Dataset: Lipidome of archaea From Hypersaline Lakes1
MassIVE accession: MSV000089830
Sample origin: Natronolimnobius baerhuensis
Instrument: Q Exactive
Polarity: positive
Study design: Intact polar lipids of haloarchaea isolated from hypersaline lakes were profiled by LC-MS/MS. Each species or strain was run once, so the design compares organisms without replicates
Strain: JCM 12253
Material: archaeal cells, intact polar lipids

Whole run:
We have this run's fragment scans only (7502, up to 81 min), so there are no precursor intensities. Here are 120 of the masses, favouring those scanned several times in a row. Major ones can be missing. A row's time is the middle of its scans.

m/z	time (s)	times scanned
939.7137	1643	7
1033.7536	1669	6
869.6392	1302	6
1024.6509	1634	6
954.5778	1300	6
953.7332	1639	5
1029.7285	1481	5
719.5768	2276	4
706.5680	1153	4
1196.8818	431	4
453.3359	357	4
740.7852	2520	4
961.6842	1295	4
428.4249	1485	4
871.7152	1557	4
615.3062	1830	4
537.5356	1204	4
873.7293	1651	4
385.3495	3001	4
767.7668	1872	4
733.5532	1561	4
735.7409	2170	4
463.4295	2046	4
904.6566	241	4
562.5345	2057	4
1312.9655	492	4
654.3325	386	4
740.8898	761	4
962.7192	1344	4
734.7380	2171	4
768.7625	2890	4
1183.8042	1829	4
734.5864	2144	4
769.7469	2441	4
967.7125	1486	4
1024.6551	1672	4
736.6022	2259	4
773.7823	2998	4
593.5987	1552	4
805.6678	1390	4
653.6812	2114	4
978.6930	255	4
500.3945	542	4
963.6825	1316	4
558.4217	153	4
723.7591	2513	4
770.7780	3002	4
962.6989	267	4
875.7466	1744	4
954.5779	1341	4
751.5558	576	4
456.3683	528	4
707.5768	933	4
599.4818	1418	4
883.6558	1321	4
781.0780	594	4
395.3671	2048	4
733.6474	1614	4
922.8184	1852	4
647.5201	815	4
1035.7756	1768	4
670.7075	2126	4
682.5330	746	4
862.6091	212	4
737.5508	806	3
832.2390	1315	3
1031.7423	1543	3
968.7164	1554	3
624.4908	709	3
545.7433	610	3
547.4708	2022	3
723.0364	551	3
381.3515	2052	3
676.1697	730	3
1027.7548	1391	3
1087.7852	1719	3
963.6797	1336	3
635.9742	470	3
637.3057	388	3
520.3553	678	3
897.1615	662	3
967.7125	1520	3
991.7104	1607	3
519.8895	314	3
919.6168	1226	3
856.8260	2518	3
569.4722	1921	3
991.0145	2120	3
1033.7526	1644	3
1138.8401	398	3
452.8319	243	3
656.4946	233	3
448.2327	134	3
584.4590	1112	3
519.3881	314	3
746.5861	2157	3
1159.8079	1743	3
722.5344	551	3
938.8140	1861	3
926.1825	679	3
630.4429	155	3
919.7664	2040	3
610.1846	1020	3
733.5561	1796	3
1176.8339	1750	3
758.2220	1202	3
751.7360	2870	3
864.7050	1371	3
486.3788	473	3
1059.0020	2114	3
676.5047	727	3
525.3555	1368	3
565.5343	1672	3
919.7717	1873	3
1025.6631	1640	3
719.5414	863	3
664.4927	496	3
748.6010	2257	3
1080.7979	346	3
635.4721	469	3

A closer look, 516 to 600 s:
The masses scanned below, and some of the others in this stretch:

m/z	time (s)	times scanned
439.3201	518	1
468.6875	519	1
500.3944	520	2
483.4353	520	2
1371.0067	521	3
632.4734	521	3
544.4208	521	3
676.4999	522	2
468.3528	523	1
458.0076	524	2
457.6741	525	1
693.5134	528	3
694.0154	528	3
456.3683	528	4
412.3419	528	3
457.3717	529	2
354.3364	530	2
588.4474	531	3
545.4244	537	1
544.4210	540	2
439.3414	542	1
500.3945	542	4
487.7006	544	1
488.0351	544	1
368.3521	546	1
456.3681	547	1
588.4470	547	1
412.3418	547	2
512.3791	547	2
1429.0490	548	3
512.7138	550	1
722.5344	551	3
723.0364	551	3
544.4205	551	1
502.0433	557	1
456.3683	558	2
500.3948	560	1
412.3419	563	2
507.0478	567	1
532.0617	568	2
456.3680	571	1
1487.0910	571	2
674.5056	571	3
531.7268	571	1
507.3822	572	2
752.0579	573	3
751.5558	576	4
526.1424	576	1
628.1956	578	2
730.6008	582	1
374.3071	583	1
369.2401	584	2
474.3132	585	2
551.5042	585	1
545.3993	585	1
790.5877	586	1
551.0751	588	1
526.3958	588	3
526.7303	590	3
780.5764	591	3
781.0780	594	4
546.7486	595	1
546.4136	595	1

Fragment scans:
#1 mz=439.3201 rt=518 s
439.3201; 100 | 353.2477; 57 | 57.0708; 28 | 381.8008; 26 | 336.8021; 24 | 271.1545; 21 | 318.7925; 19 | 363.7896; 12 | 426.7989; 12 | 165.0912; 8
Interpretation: Unassigned.

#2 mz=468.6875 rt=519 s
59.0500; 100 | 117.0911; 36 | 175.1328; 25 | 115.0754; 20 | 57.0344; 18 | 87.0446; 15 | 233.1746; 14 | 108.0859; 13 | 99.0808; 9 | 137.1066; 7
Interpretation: Low-mass fragments fit 117.0911 C6H13O2+, 115.0754 C6H11O2+, 99.0808 C6H11O+, 87.0446 C4H7O2+.

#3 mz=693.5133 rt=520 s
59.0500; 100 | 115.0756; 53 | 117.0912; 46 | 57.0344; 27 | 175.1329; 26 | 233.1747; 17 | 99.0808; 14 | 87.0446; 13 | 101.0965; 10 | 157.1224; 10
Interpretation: Low-mass fragments fit 117.0912 C6H13O2+, 115.0756 C6H11O2+, 101.0965 C6H13O+, 99.0808 C6H11O+, 87.0446 C4H7O2+.

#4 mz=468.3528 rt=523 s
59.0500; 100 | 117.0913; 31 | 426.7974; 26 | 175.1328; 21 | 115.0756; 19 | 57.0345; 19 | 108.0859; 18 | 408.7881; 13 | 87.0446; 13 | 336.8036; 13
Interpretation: Low-mass fragments fit 117.0913 C6H13O2+, 115.0756 C6H11O2+, 87.0446 C4H7O2+.

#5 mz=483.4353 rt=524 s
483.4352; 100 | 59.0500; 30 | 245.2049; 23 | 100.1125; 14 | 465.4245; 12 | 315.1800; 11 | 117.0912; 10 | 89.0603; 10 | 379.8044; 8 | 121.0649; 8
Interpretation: Low-mass fragments fit 121.0649 C8H9O+, 117.0912 C6H13O2+, 100.1125 C6H14N+, 89.0603 C4H9O2+. Often a marker: 89.0603 (polyethylene glycol unit); isomers are possible.

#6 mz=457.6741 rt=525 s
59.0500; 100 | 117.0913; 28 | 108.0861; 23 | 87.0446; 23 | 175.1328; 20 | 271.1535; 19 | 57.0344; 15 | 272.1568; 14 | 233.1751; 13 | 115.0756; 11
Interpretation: Low-mass fragments fit 117.0913 C6H13O2+, 115.0756 C6H11O2+, 87.0446 C4H7O2+.

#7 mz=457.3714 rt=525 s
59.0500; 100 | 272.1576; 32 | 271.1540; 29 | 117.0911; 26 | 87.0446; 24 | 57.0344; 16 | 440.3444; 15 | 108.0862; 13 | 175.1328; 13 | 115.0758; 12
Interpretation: Likely formula C26H46O5 ([M+NH4]+, ion C26H50NO5+). What was isolated is the M+1 isotope of that ion.

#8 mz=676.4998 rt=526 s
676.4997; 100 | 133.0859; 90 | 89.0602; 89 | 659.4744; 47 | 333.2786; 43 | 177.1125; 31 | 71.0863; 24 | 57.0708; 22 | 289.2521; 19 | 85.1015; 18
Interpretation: Tentatively CCCCCCCCCCCCc1ccc(OCCOCCOCCOCCOCCOCCOCCOCCOCCO)cc1 or a related isomer (C36H66O10, [M+NH4]+).
Fragment ions:
57.0708 C4H9+
71.0863 C5H11+
85.1015 C6H13+
659.4744 C36H67O10+
676.4997 precursor
Chance of each structure for C36H66O10 [M+NH4]+:
CCCCCCCCCCCCc1ccc(OCCOCCOCCOCCOCCOCCOCCOCCOCCO)cc1 (31%)
not listed (69%)

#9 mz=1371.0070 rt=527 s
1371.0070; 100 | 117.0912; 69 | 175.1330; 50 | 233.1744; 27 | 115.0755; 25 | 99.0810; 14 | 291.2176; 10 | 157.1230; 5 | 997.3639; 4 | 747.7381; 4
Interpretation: Tentatively CC(O)COC(C)COC(C)COC(C)COC(C)COC(C)COC(C)COC(C)COC(C)COC(C)COC(C)COC(C)COC(C)COC(C)COC(C)COC(C)COC(C)COC(C)COC(C)COC(C)COC(C)COC(C)COC(C)CO (C69H140O24, [M+NH4]+).
Fragment ions:
99.0810 C6H11O+
115.0755 C6H11O2+
117.0912 C6H13O2+
157.1230 C9H17O2+
175.1330 C9H19O3+
291.2176 C15H31O5+
1371.0070 precursor
Chance of each structure for C69H140O24 [M+NH4]+:
CC(O)COC(C)COC(C)COC(C)COC(C)COC(C)COC(C)COC(C)COC(C)COC(C)COC(C)COC(C)COC(C)COC(C)COC(C)COC(C)COC(C)COC(C)COC(C)COC(C)COC(C)COC(C)COC(C)CO (69%)
not listed (31%)

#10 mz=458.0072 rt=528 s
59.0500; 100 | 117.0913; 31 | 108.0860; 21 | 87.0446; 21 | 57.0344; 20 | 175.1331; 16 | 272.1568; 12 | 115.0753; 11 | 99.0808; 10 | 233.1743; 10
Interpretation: Low-mass fragments fit 117.0913 C6H13O2+, 99.0808 C6H11O+, 87.0446 C4H7O2+.

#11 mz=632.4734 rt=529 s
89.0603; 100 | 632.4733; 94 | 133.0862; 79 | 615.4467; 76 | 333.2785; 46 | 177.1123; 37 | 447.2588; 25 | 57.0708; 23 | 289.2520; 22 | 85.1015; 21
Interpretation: Likely formula C34H62O9 ([M+NH4]+, ion C34H66NO9+).
Fragment ions:
57.0708 C4H9+
85.1015 C6H13+
632.4733 precursor

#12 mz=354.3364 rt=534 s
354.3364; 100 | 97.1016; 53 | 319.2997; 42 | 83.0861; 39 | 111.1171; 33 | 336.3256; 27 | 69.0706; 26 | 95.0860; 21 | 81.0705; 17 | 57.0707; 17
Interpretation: Composition C22H44NO2+; not identified further.
Fragment ions:
57.0707 C4H9+
69.0706 C5H9+
81.0705 C6H9+
83.0861 C6H11+
95.0860 C7H11+
97.1016 C7H13+
111.1171 C8H15+
354.3364 precursor

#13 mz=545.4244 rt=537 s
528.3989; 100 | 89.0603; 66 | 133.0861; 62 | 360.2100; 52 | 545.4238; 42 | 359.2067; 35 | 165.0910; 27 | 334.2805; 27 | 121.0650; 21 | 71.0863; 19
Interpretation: Likely formula C30H54O7 ([M+NH4]+, ion C30H58NO7+). What was isolated is the M+1 isotope of that ion.

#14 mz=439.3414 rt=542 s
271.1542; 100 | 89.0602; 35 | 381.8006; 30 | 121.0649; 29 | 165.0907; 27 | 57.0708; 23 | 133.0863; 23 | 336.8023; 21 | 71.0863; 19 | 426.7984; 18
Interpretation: Best ion formula, uncertain: C26H47O5+.
Fragment ions:
57.0708 C4H9+
71.0863 C5H11+
121.0649 C8H9O+
165.0907 C10H13O2+
271.1542 C14H23O5+

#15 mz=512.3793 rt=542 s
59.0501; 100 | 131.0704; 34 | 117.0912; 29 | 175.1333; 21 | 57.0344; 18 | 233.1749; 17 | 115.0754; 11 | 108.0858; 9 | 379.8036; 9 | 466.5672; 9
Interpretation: Low-mass fragments fit 131.0704 C6H11O3+, 117.0912 C6H13O2+, 115.0754 C6H11O2+.

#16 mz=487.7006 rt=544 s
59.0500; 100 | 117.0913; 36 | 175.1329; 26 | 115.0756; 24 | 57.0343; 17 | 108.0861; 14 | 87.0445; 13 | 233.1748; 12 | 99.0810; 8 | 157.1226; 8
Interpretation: Low-mass fragments fit 157.1226 C9H17O2+, 117.0913 C6H13O2+, 115.0756 C6H11O2+, 99.0810 C6H11O+, 87.0445 C4H7O2+.

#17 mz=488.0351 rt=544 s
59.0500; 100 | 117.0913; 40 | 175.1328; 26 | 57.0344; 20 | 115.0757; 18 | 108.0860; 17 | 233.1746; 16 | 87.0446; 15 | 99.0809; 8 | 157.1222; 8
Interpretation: Low-mass fragments fit 117.0913 C6H13O2+, 115.0757 C6H11O2+, 99.0809 C6H11O+, 87.0446 C4H7O2+.

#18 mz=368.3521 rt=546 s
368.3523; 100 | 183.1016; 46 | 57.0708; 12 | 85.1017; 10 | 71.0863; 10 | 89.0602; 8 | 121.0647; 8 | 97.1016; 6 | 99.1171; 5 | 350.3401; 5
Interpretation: Best ion formula, uncertain: C23H46NO2+.
Fragment ions:
57.0708 C4H9+
71.0863 C5H11+
85.1017 C6H13+
97.1016 C7H13+
99.1171 C7H15+
121.0647 C8H9O+
368.3523 precursor

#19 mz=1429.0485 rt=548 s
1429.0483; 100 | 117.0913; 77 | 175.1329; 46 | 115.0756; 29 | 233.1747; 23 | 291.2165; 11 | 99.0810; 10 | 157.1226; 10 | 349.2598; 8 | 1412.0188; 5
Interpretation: Tentatively CC(O)COC(C)COC(C)COC(C)COC(C)COC(C)COC(C)COC(C)COC(C)COC(C)COC(C)COC(C)COC(C)COC(C)COC(C)COC(C)COC(C)COC(C)COC(C)COC(C)COC(C)COC(C)COC(C)COC(C)CO (C72H146O25, [M+NH4]+).
Fragment ions:
99.0810 C6H11O+
115.0756 C6H11O2+
117.0913 C6H13O2+
157.1226 C9H17O2+
175.1329 C9H19O3+
233.1747 C12H25O4+
349.2598 C18H37O6+
1429.0483 precursor
Chance of each structure for C72H146O25 [M+NH4]+:
CC(O)COC(C)COC(C)COC(C)COC(C)COC(C)COC(C)COC(C)COC(C)COC(C)COC(C)COC(C)COC(C)COC(C)COC(C)COC(C)COC(C)COC(C)COC(C)COC(C)COC(C)COC(C)COC(C)COC(C)CO (62%)
not listed (38%)

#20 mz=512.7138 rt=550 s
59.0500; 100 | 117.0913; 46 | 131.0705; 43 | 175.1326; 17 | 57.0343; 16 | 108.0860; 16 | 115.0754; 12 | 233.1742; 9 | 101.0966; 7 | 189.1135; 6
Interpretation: Low-mass fragments fit 131.0705 C6H11O3+, 117.0913 C6H13O2+, 115.0754 C6H11O2+, 101.0966 C6H13O+.

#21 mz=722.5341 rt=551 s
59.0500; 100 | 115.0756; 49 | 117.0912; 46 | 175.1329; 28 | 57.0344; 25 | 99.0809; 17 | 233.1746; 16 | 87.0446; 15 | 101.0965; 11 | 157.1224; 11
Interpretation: Low-mass fragments fit 117.0912 C6H13O2+, 115.0756 C6H11O2+, 101.0965 C6H13O+, 99.0809 C6H11O+, 87.0446 C4H7O2+.

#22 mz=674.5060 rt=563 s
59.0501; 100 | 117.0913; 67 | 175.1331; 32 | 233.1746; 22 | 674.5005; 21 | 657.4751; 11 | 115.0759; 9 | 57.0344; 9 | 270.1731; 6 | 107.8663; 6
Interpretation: [M+NH4]+ of C33H68O12: PPG (11), CC(O)COC(C)COC(C)COC(C)COC(C)COC(C)COC(C)COC(C)COC(C)COC(C)COC(C)CO, or an isomer much like it. Likely class: Organooxygen compounds.
Fragment ions:
57.0344 C3H5O+
59.0501 C3H7O+
115.0759 C6H11O2+
117.0913 C6H13O2+
175.1331 C9H19O3+
674.5005 precursor
Chance of each structure for C33H68O12 [M+NH4]+:
PPG (11), CC(O)COC(C)COC(C)COC(C)COC(C)COC(C)COC(C)COC(C)COC(C)COC(C)COC(C)CO (46%)
not listed (54%)

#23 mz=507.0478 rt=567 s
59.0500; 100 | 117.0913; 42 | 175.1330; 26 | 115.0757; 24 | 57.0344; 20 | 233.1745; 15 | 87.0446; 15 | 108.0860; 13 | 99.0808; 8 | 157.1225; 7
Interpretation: Low-mass fragments fit 157.1225 C9H17O2+, 117.0913 C6H13O2+, 115.0757 C6H11O2+, 99.0808 C6H11O+, 87.0446 C4H7O2+.

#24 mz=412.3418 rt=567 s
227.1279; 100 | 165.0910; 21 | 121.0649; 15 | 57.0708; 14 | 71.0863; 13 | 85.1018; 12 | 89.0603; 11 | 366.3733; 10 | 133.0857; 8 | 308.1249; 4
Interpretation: Likely formula C24H42O4 ([M+NH4]+, ion C24H46NO4+).
Fragment ions:
57.0708 C4H9+
71.0863 C5H11+
85.1018 C6H13+
121.0649 C8H9O+
165.0910 C10H13O2+
227.1279 C12H19O4+
Chance of each structure for C24H42O4 [M+NH4]+:
2-[2-(2-dodecoxyethoxy)ethoxy]ethoxybenzene, CCCCCCCCCCCCOCCOCCOCCOc1ccccc1 (26%)
not listed (74%)

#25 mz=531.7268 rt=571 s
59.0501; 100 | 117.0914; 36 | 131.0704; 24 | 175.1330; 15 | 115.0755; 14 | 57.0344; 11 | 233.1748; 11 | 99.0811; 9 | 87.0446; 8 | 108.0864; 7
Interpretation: Low-mass fragments fit 131.0704 C6H11O3+, 117.0914 C6H13O2+, 115.0755 C6H11O2+, 99.0811 C6H11O+, 87.0446 C4H7O2+.

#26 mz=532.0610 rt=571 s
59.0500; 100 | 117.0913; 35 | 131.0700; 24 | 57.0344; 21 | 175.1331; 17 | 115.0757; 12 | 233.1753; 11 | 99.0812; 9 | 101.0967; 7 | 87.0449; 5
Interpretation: Low-mass fragments fit 117.0913 C6H13O2+, 115.0757 C6H11O2+, 101.0967 C6H13O+, 99.0812 C6H11O+, 87.0449 C4H7O2+.

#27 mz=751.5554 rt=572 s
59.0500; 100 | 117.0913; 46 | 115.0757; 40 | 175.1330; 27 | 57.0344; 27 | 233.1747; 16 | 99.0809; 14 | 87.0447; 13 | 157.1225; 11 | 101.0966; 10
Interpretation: Low-mass fragments fit 157.1225 C9H17O2+, 117.0913 C6H13O2+, 115.0757 C6H11O2+, 101.0966 C6H13O+, 99.0809 C6H11O+, 87.0447 C4H7O2+.

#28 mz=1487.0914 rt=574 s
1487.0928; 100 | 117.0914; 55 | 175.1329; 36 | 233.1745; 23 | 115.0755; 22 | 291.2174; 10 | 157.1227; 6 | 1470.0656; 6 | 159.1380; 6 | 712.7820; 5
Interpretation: Likely formula C75H152O26 ([M+NH4]+, ion C75H156NO26+).
Fragment ions:
115.0755 C6H11O2+
117.0914 C6H13O2+
157.1227 C9H17O2+
159.1380 C9H19O2+
175.1329 C9H19O3+
291.2174 C15H31O5+
1470.0656 C75H153O26+
1487.0928 precursor
Chance of each structure for C75H152O26 [M+NH4]+:
CC(O)COC(C)COC(C)COC(C)COC(C)COC(C)COC(C)COC(C)COC(C)COC(C)COC(C)COC(C)COC(C)COC(C)COC(C)COC(C)COC(C)COC(C)COC(C)COC(C)COC(C)COC(C)COC(C)COC(C)COC(C)CO (49%)
not listed (51%)

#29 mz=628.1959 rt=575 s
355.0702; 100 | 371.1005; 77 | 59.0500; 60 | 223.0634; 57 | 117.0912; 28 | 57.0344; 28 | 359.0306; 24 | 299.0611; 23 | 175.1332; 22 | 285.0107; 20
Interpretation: Likely siloxane background ion.

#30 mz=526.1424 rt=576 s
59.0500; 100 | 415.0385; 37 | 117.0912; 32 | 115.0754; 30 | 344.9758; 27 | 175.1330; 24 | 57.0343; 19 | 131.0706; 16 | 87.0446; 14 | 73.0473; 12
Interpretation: Low-mass fragments fit 131.0706 C6H11O3+, 117.0912 C6H13O2+, 115.0754 C6H11O2+, 87.0446 C4H7O2+.

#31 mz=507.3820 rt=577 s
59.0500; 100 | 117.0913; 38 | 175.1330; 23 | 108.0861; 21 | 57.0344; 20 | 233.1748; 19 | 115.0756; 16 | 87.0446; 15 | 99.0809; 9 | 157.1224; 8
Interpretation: Low-mass fragments fit 117.0913 C6H13O2+, 115.0756 C6H11O2+, 99.0809 C6H11O+, 87.0446 C4H7O2+.

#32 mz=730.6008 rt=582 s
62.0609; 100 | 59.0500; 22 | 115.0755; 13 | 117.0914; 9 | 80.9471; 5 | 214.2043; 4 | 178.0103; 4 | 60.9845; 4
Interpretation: Low-mass fragments fit 117.0914 C6H13O2+, 115.0755 C6H11O2+.

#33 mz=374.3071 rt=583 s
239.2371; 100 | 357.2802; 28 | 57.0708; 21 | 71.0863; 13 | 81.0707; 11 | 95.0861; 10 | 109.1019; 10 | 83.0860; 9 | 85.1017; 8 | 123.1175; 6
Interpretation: Low-mass fragments fit 123.1175 C9H15+, 109.1019 C8H13+, 95.0861 C7H11+, 85.1017 C6H13+, 83.0860 C6H11+, 81.0707 C6H9+, 71.0863 C5H11+.

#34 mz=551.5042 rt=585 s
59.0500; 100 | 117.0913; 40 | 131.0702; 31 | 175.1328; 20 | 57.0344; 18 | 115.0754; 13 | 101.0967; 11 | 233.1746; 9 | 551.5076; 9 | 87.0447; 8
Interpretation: Low-mass fragments fit 117.0913 C6H13O2+, 115.0754 C6H11O2+, 101.0967 C6H13O+, 87.0447 C4H7O2+.

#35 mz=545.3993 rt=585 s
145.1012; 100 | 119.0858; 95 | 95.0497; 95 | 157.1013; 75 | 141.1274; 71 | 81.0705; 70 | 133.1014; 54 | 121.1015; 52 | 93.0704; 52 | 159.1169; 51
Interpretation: Best ion formula, uncertain: C37H53O3+.
Fragment ions:
81.0705 C6H9+
93.0704 C7H9+
95.0497 C6H7O+
119.0858 C9H11+
121.1015 C9H13+
133.1014 C10H13+
141.1274 C9H17O+
145.1012 C11H13+
157.1013 C12H13+
159.1169 C12H15+

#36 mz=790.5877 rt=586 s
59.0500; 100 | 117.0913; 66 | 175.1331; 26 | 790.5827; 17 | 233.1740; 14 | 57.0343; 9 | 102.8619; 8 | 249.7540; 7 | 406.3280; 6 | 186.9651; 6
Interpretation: Tentatively CC(O)COC(C)COC(C)COC(C)COC(C)COC(C)COC(C)COC(C)COC(C)COC(C)COC(C)COC(C)COC(C)CO or a related isomer (C39H80O14, [M+NH4]+).
Fragment ions:
57.0343 C3H5O+
59.0500 C3H7O+
117.0913 C6H13O2+
175.1331 C9H19O3+
790.5827 precursor
Chance of each structure for C39H80O14 [M+NH4]+:
CC(O)COC(C)COC(C)COC(C)COC(C)COC(C)COC(C)COC(C)COC(C)COC(C)COC(C)COC(C)COC(C)CO (44%)
not listed (56%)

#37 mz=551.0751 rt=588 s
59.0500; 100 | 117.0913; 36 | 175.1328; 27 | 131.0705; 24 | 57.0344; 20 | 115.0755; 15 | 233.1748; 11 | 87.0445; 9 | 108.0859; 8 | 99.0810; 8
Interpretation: Low-mass fragments fit 131.0705 C6H11O3+, 117.0913 C6H13O2+, 115.0755 C6H11O2+, 99.0810 C6H11O+, 87.0445 C4H7O2+.

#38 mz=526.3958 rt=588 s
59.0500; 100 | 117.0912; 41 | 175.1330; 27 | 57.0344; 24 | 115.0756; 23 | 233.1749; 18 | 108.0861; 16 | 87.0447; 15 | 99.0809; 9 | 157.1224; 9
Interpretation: Low-mass fragments fit 117.0912 C6H13O2+, 115.0756 C6H11O2+, 99.0809 C6H11O+, 87.0447 C4H7O2+.

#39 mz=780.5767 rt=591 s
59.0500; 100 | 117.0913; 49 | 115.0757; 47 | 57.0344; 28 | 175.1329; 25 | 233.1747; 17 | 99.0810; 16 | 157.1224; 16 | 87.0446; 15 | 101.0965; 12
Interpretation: Low-mass fragments fit 117.0913 C6H13O2+, 115.0757 C6H11O2+, 101.0965 C6H13O+, 99.0810 C6H11O+, 87.0446 C4H7O2+.

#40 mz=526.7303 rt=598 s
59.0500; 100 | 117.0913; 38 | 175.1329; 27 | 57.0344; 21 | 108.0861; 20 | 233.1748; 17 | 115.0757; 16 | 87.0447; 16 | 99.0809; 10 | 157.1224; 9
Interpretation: Low-mass fragments fit 117.0913 C6H13O2+, 115.0757 C6H11O2+, 99.0809 C6H11O+, 87.0447 C4H7O2+.

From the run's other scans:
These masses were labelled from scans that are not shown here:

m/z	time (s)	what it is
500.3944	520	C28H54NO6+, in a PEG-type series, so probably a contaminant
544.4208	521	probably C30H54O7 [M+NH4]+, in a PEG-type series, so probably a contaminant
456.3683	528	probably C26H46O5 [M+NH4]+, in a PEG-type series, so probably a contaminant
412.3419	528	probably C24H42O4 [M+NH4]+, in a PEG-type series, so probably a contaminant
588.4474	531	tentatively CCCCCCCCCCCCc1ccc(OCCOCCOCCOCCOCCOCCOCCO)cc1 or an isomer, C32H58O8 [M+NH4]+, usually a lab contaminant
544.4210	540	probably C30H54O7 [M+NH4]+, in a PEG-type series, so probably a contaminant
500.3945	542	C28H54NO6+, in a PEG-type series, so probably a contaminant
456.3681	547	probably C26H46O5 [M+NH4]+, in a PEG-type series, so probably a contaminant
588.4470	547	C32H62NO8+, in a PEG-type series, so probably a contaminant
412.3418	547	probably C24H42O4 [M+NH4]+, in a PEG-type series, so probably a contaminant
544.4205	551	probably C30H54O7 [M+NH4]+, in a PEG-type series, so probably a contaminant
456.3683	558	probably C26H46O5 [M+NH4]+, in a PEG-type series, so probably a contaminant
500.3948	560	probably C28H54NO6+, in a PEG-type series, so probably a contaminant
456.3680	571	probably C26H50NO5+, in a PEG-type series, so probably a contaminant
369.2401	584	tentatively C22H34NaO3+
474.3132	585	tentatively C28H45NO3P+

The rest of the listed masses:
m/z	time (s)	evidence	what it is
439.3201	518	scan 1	unlabelled
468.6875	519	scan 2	unlabelled
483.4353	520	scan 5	unlabelled
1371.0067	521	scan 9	tentatively CC(O)COC(C)COC(C)COC(C)COC(C)COC(C)COC(C)COC(C)COC(C)COC(C)COC(C)COC(C)COC(C)COC(C)COC(C)COC(C)COC(C)COC(C)COC(C)COC(C)COC(C)COC(C)COC(C)CO, C69H140O24 [M+NH4]+, usually a lab contaminant
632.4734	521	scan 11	probably C34H62O9 [M+NH4]+, in a PEG-type series, so probably a contaminant
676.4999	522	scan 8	tentatively CCCCCCCCCCCCc1ccc(OCCOCCOCCOCCOCCOCCOCCOCCOCCO)cc1 or an isomer, C36H66O10 [M+NH4]+, usually a lab contaminant
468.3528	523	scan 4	unlabelled
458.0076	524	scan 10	unlabelled
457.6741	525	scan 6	unlabelled
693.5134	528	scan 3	unlabelled
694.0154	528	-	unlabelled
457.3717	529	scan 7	perhaps an isotope peak of C26H50NO5+
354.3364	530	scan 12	C22H44NO2+
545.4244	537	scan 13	perhaps an isotope peak of C30H58NO7+
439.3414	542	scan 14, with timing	probably [M+H]+ of the molecule that gives 456.3681 (C26H46O5), in a PEG-type series, so probably a contaminant
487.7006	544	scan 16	unlabelled
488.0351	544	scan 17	unlabelled
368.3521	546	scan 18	tentatively C23H46NO2+
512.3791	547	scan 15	unlabelled
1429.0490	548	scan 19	tentatively CC(O)COC(C)COC(C)COC(C)COC(C)COC(C)COC(C)COC(C)COC(C)COC(C)COC(C)COC(C)COC(C)COC(C)COC(C)COC(C)COC(C)COC(C)COC(C)COC(C)COC(C)COC(C)COC(C)COC(C)CO, C72H146O25 [M+NH4]+, usually a lab contaminant
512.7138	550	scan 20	unlabelled
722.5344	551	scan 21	unlabelled
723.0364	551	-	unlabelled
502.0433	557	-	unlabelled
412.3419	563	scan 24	probably C24H42O4 [M+NH4]+, in a PEG-type series, so probably a contaminant
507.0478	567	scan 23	unlabelled
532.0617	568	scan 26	unlabelled
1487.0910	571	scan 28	probably C75H152O26 [M+NH4]+
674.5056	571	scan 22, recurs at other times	PPG (11) or an isomer, C33H68O12 [M+NH4]+, usually a lab contaminant (perhaps background, or a peak's tail)
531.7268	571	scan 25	unlabelled
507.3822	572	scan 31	unlabelled
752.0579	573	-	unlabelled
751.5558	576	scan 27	unlabelled
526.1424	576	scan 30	unlabelled
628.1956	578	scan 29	probably a siloxane background ion
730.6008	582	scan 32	unlabelled
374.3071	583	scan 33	unlabelled
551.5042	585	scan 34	unlabelled
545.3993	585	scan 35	tentatively C37H53O3+
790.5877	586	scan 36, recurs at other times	tentatively CC(O)COC(C)COC(C)COC(C)COC(C)COC(C)COC(C)COC(C)COC(C)COC(C)COC(C)COC(C)COC(C)CO or an isomer, C39H80O14 [M+NH4]+, usually a lab contaminant (perhaps background, or a peak's tail)
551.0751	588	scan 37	unlabelled
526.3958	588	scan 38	unlabelled
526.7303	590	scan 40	unlabelled
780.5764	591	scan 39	unlabelled
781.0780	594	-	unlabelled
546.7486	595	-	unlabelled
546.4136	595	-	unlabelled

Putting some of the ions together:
- At 547 s, 2 masses probably come from one molecule, C26H46O5, in a PEG-type series, so probably a contaminant: 456.3681 [M+NH4]+ and 439.3414 [M+H]+.